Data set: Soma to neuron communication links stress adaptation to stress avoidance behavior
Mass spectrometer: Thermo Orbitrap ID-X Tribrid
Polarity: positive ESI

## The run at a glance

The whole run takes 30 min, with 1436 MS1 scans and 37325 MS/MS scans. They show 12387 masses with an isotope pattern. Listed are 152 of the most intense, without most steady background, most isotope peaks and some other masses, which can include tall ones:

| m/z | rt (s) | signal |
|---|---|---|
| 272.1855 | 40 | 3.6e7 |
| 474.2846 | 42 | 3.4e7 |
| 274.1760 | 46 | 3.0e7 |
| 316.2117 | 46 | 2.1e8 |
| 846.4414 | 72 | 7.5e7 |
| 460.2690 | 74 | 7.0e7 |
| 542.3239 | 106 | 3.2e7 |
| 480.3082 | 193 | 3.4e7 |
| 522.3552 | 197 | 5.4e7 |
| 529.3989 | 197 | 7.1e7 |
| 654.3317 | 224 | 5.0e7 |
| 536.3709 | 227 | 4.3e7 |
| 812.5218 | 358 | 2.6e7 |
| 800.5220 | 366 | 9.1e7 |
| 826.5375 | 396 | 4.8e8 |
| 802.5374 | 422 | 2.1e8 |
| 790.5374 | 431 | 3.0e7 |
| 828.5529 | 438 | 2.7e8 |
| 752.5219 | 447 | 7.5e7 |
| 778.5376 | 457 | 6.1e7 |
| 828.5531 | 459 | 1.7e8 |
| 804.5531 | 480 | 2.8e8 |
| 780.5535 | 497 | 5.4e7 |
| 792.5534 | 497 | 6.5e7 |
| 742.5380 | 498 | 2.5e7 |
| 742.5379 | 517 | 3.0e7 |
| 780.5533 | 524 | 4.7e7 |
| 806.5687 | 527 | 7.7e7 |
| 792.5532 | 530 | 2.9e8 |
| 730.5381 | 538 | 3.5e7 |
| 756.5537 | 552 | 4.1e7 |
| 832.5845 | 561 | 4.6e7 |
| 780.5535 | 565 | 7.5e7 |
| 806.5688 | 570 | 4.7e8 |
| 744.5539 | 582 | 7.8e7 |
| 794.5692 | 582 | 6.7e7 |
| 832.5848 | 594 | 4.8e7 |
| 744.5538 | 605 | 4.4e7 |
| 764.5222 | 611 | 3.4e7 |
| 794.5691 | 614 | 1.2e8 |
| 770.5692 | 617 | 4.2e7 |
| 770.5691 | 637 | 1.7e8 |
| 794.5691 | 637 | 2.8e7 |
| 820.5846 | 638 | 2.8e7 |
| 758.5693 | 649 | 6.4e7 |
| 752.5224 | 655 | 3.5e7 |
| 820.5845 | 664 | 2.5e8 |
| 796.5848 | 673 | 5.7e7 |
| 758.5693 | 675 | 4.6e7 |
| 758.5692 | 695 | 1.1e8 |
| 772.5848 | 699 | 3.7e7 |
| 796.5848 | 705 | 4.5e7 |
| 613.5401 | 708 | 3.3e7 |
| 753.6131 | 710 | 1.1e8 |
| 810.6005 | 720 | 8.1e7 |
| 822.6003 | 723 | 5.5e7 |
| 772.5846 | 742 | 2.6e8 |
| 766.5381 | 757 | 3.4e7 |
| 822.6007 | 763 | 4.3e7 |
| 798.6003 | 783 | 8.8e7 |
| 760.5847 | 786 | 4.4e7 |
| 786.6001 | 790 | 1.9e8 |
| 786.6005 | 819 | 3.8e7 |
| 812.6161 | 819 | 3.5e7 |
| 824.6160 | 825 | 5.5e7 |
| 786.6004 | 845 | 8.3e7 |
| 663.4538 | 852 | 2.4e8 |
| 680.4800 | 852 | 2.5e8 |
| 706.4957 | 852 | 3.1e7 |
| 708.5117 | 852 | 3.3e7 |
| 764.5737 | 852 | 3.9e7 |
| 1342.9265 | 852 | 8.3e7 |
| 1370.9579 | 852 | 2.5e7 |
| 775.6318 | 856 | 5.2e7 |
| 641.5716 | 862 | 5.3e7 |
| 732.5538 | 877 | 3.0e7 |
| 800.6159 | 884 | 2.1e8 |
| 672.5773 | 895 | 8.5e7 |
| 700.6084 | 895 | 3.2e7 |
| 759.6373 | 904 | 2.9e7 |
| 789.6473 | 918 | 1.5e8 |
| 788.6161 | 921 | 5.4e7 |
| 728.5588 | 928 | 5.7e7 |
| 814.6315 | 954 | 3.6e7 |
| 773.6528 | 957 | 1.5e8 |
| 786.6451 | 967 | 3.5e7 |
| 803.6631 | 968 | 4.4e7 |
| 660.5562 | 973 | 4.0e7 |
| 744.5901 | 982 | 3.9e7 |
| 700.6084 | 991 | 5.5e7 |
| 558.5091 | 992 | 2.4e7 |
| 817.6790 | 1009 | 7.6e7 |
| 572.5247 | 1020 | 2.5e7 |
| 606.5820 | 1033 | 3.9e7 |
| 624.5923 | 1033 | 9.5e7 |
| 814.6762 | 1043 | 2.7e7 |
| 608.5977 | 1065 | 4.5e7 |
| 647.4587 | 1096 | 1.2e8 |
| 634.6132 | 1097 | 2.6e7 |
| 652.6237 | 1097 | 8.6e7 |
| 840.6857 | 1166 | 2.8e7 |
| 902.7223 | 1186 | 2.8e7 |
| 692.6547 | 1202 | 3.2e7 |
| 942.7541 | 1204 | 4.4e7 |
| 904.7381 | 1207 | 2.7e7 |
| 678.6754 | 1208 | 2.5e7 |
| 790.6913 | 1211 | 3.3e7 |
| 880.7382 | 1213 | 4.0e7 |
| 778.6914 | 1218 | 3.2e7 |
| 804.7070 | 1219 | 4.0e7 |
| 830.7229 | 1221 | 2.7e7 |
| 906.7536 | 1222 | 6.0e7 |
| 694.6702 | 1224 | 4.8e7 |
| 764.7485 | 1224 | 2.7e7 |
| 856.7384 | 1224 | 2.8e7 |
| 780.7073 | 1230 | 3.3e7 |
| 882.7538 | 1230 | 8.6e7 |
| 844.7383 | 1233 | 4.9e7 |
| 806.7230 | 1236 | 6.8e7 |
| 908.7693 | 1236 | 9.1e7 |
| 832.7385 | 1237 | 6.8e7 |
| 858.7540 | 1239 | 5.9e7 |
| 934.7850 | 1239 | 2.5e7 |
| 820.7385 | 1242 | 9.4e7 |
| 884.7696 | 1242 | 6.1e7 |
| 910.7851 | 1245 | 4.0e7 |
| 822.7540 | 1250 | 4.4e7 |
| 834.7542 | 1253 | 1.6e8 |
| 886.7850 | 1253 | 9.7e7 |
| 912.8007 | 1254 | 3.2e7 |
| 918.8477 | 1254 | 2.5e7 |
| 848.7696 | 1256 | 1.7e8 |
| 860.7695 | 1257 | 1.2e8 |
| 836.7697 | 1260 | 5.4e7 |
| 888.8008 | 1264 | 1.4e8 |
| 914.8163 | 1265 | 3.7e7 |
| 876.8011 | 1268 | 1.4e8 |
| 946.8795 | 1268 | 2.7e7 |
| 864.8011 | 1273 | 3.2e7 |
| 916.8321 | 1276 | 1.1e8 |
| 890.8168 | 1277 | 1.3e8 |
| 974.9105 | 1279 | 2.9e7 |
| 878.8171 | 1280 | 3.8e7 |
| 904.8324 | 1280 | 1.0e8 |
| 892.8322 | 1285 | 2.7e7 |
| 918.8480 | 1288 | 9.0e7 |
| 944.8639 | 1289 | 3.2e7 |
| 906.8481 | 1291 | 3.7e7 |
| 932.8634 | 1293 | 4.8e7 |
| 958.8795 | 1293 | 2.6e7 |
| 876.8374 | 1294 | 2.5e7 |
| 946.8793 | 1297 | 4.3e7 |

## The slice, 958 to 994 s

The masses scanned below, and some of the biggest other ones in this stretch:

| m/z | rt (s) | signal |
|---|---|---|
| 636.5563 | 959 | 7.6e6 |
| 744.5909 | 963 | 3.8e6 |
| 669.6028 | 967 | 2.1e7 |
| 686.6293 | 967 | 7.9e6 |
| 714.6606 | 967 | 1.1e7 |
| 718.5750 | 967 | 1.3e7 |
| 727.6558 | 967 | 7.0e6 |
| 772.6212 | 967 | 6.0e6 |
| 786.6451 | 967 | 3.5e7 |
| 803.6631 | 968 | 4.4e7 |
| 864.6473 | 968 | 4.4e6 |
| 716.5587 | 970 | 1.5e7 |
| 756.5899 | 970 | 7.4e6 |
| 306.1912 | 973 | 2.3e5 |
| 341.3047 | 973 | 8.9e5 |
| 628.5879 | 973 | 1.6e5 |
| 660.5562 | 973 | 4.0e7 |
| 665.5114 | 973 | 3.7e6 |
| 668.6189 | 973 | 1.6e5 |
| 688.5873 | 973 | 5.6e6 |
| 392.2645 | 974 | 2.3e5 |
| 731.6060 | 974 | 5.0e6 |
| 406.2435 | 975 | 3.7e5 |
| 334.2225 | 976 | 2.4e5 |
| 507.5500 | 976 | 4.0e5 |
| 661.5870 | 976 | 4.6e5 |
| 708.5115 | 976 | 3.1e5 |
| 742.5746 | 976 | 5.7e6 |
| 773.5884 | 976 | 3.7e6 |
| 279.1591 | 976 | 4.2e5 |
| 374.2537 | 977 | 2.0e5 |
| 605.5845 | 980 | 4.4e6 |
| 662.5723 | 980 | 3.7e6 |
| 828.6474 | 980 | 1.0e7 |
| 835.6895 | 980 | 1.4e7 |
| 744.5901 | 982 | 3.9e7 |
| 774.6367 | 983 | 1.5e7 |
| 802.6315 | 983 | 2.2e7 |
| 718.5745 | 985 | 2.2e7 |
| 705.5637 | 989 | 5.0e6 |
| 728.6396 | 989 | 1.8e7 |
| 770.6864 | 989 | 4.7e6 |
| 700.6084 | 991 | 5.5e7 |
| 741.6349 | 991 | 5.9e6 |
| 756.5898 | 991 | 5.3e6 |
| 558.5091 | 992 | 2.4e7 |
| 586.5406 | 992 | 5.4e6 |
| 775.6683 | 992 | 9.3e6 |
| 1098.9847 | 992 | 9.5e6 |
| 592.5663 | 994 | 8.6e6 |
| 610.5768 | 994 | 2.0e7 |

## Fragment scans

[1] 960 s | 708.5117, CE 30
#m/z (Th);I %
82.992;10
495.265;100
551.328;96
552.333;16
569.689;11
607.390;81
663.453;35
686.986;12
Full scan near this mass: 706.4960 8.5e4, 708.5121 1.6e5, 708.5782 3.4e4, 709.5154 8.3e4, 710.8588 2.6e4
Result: Losses from the precursor: C2H7N to 663.453. Ranked ion formulas (unconfirmed): C44H71NO4P+, score 0.29. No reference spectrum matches.

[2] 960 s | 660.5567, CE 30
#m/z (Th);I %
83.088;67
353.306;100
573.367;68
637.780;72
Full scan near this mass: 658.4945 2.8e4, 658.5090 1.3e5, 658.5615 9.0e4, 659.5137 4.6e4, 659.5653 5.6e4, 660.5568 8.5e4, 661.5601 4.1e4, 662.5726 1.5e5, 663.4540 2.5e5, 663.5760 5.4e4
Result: The ion is C41H74NO5+. This scan alone may not settle the call. Some main peaks are unassigned, so the spectrum may be mixed.

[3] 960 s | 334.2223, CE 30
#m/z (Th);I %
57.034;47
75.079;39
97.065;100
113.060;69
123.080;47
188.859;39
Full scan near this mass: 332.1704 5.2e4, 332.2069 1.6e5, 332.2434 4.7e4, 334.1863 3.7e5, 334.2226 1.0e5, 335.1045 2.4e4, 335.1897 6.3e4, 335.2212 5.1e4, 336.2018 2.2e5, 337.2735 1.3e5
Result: Tentative composition C16H32NO6+. This scan alone may not settle the call. (p = 0.89) The spectrum may be mixed.
Peak assignments:
  m/z 57.034 C3H5O+
  m/z 97.065 C6H9O+
  m/z 113.060 C6H9O2+
  m/z 123.080 C8H11O+

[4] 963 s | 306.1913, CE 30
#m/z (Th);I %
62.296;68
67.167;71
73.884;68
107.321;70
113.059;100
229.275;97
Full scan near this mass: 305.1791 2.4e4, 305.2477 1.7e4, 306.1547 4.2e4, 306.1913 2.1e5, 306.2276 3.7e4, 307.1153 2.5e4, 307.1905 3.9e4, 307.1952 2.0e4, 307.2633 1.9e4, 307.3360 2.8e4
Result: Tentative composition C14H28NO6+. Another ion of the same compound would help confirm this. Some main peaks are unassigned, so the spectrum may be mixed.

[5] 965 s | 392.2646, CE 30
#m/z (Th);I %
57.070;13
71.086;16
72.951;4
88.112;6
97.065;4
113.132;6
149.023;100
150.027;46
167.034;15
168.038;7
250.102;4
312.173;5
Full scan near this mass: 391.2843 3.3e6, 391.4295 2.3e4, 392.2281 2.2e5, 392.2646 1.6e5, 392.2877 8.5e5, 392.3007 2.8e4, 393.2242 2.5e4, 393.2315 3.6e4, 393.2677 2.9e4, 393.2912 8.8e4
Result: Low-mass fragments fit 88.112 C5H14N+, 71.086 C5H11+, 57.070 C4H9+. No formula scored well. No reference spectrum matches. The spectrum may be mixed.

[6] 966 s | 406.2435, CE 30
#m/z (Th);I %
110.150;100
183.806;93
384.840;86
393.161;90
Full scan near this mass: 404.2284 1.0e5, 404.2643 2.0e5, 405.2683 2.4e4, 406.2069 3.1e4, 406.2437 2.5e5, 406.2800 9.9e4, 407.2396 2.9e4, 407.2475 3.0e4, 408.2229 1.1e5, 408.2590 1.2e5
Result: Tentative composition C19H36NO8+. This scan alone may not settle the call. Some main peaks are unassigned, so the spectrum may be mixed.

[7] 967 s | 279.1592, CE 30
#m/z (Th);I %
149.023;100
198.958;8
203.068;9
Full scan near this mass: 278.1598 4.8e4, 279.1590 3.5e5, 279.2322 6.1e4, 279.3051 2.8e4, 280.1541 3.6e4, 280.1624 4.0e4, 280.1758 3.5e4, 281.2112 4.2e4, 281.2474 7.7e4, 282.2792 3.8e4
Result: Tentative composition C16H23O4+. (p = 0.68). Class: Benzene and substituted derivatives.
Candidates for C16H22O4 [M+H]+, with the chance of each:
  Dibutyl phthalate, CCCCOC(=O)c1ccccc1C(=O)OCCCC: 0.26
  not listed: 0.74
Peak assignments:
  m/z 149.023 C8H5O3+ loss of C8H18O

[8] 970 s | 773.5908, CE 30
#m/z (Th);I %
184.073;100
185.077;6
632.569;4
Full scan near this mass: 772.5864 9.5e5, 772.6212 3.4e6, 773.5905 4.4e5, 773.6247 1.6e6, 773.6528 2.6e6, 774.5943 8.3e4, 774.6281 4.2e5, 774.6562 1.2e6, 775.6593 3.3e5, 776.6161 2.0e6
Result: Tentative composition C43H83NO8P+. The spectrum may be mixed.

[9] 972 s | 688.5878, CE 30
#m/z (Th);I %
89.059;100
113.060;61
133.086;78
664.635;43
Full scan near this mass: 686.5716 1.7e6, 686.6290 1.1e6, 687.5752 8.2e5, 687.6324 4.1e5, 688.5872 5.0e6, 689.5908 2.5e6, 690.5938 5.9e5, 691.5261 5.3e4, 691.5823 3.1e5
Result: The ion is C43H78NO5+. This scan alone may not settle the call. (p = 0.91).
Peak assignments:
  m/z 113.060 C6H9O2+

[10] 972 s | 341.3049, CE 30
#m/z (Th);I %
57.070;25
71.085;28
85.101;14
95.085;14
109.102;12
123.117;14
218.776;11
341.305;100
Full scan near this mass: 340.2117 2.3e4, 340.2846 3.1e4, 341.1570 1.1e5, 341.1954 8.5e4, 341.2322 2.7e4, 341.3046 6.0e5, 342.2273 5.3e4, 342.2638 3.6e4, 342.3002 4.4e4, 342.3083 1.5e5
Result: The ion is C21H41O3+. (p = 1.00). Class: Glycerolipids. May be an in-source fragment.
Peak assignments:
  m/z 57.070 C4H9+
  m/z 71.085 C5H11+
  m/z 85.101 C6H13+
  m/z 95.085 C7H11+
  m/z 109.102 C8H13+
  m/z 123.117 C9H15+
  m/z 341.305 C21H41O3+ precursor

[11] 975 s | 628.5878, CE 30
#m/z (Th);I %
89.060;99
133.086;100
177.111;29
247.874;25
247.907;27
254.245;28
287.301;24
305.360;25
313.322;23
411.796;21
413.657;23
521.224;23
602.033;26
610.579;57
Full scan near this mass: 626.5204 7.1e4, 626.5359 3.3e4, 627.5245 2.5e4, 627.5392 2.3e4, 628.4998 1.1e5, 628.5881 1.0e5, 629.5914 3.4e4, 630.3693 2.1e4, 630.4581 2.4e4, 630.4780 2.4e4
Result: Tentative composition C38H78NO5+. This scan alone may not settle the call. The spectrum may be mixed.

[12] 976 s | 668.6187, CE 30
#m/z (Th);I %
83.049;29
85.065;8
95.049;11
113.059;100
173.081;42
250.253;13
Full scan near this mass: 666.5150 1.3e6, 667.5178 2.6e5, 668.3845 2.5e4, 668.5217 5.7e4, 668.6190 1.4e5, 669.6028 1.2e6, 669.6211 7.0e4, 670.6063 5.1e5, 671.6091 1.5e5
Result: Tentative composition C41H82NO5+. (p = 0.69).
Peak assignments:
  m/z 83.049 C5H7O+
  m/z 85.065 C5H9O+
  m/z 95.049 C6H7O+
  m/z 113.059 C6H9O2+
  m/z 173.081 C8H13O4+
  m/z 250.253 C17H32N+

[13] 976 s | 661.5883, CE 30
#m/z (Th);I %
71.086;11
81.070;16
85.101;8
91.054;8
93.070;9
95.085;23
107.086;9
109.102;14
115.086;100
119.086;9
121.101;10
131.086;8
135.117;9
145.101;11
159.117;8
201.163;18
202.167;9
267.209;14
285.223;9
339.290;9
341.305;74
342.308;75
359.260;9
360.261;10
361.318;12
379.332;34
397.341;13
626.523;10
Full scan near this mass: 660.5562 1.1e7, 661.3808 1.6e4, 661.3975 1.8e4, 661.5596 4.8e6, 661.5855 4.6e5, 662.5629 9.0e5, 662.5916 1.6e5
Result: Low-mass fragments fit 159.117 C12H15+, 135.117 C10H15+, 131.086 C10H11+, 121.101 C9H13+, 119.086 C9H11+, 115.086 C5H11N2O+, 107.086 C8H11+, 95.085 C7H11+, 93.070 C7H9+, 91.054 C7H7+, 85.101 C6H13+, 81.070 C6H9+, 71.086 C5H11+. No formula scored well. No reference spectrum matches. The spectrum may be mixed.

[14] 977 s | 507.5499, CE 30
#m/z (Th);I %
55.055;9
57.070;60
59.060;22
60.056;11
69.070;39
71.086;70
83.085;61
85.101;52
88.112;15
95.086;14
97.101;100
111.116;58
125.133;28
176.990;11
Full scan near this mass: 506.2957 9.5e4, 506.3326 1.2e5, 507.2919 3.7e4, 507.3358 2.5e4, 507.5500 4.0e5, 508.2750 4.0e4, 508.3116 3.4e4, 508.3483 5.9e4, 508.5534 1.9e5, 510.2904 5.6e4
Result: Tentative composition C35H71O+. (p = 0.64).
Candidates for C35H70O [M+H]+, with the chance of each:
  6-pentatriacontanone, CCCCCCCCCCCCCCCCCCCCCCCCCCCCCC(=O)CCCCC: 0.05
  18-pentatriacontanone, CCCCCCCCCCCCCCCCCC(=O)CCCCCCCCCCCCCCCCC: 0.04
  pentatriacontan-16-one, CCCCCCCCCCCCCCCCCCCC(=O)CCCCCCCCCCCCCCC: 0.04
  pentatriacontan-8-one, CCCCCCCCCCCCCCCCCCCCCCCCCCCC(=O)CCCCCCC: 0.04
  not listed: 0.83
Peak assignments:
  m/z 55.055 C4H7+
  m/z 57.070 C4H9+
  m/z 69.070 C5H9+
  m/z 71.086 C5H11+
  m/z 83.085 C6H11+
  m/z 85.101 C6H13+
  m/z 95.086 C7H11+
  m/z 97.101 C7H13+
  m/z 111.116 C8H15+
  m/z 125.133 C9H17+

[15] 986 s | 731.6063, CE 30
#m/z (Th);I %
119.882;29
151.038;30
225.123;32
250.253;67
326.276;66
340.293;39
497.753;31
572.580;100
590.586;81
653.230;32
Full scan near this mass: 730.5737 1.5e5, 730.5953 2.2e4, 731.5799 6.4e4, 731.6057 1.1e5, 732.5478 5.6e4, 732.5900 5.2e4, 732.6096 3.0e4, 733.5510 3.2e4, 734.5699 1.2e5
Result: Tentative composition C41H84N2O6P+.

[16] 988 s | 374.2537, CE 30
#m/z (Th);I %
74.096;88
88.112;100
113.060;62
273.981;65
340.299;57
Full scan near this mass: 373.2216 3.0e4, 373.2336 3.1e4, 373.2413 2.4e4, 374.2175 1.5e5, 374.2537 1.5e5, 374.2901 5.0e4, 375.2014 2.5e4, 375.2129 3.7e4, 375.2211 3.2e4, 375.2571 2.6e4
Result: Tentative composition C19H36NO6+. (p = 0.89) The spectrum may be mixed.
Peak assignments:
  m/z 74.096 C4H12N+
  m/z 88.112 C5H14N+
  m/z 113.060 C6H9O2+

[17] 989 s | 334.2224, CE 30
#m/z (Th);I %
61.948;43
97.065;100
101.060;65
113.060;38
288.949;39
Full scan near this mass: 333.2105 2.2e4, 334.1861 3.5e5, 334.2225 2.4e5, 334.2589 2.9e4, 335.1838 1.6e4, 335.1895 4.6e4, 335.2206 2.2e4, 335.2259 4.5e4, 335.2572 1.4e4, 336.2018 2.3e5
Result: The ion is C16H32NO6+. This scan alone may not settle the call. (p = 0.93) The spectrum may be mixed.
Peak assignments:
  m/z 97.065 C6H9O+
  m/z 101.060 C5H9O2+
  m/z 113.060 C6H9O2+

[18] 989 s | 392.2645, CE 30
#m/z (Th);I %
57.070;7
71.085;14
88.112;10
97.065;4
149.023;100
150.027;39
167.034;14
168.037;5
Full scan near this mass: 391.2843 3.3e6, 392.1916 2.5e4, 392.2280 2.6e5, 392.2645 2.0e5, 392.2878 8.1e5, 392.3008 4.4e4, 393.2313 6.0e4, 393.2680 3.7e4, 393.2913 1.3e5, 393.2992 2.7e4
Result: Tentative composition C19H38NO7+. Another ion of the same compound would help confirm this. (p = 0.82) The spectrum may be mixed.
Peak assignments:
  m/z 57.070 C4H9+
  m/z 71.085 C5H11+
  m/z 88.112 C5H14N+
  m/z 149.023 C8H5O3+
  m/z 167.034 C8H7O4+

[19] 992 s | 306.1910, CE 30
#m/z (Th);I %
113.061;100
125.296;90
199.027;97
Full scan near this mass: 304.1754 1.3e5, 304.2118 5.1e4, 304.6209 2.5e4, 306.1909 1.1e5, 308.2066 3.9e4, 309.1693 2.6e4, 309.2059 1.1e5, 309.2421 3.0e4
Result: Tentative composition C14H28NO6+. This scan alone may not settle the call. Some main peaks are unassigned, so the spectrum may be mixed.

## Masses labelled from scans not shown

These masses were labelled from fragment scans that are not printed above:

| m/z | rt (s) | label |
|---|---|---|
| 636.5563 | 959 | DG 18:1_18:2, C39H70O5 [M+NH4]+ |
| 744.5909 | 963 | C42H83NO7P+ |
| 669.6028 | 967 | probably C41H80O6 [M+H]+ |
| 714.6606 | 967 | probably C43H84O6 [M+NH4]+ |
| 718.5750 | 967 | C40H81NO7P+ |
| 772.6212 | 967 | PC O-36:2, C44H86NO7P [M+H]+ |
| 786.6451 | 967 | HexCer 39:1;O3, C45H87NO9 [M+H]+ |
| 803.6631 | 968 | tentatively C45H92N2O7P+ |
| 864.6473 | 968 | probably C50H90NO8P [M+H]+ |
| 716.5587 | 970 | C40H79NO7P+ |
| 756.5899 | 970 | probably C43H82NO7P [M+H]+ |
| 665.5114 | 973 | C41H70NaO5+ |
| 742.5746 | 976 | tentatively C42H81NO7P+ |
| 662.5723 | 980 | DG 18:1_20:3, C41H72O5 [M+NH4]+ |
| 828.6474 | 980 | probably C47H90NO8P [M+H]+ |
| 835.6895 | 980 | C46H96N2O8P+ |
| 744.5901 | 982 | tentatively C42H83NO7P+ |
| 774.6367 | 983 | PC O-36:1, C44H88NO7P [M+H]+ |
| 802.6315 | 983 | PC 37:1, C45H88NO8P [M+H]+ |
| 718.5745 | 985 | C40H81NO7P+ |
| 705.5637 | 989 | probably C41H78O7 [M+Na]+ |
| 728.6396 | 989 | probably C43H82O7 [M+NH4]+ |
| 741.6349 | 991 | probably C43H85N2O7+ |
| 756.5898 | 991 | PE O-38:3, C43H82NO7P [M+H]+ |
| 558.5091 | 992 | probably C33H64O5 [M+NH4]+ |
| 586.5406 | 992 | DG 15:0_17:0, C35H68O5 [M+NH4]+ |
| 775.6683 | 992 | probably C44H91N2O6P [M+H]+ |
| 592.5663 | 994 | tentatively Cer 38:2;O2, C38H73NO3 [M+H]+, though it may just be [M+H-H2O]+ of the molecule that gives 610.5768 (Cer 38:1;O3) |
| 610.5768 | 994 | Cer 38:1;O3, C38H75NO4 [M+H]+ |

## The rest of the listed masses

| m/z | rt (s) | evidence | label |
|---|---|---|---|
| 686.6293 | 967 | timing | probably [M+NH4]+ of the molecule that gives 669.6028 (C41H80O6) |
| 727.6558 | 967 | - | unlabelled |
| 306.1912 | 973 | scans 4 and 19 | tentatively C14H28NO6+ (the spectrum may be mixed) |
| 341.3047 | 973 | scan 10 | C21H41O3+ |
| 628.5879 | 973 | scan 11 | tentatively C38H78NO5+ (the spectrum may be mixed) |
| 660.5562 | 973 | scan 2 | probably C41H74NO5+ (the spectrum may be mixed) |
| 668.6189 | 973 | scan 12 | tentatively C41H82NO5+ |
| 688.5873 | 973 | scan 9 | probably C43H78NO5+ |
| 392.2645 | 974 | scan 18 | tentatively C19H38NO7+ (the spectrum may be mixed) |
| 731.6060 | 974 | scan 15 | tentatively C41H84N2O6P+ |
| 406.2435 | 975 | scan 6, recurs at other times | tentatively C19H36NO8+ (the spectrum may be mixed) (perhaps background, or a peak's tail) |
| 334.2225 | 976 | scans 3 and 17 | tentatively C16H32NO6+ (the spectrum may be mixed) |
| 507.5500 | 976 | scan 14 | tentatively C35H71O+ |
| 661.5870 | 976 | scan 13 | unlabelled |
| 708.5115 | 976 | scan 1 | unlabelled |
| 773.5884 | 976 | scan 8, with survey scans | probably an isotope peak of 772.5848 |
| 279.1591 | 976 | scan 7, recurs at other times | tentatively C16H23O4+ (perhaps background, or a peak's tail) |
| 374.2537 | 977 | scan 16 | tentatively C19H36NO6+ (the spectrum may be mixed) |
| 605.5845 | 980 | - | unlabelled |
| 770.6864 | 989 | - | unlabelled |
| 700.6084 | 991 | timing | probably [M+NH4]+ of the molecule that gives 705.5637 (C41H78O7) |
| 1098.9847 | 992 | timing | probably [2M+NH4]+ of the molecule that gives 558.5091 (C33H64O5) |

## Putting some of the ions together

- At 967 s, 2 masses probably come from one molecule, C41H80O6: 669.6028 [M+H]+ and 686.6293 [M+NH4]+.
- At 989 s, 2 masses probably come from one molecule, C41H78O7: 705.5637 [M+Na]+ and 700.6084 [M+NH4]+.
- At 992 s, 2 masses probably come from one molecule, C33H64O5: 558.5091 [M+NH4]+ and 1098.9847 [2M+NH4]+.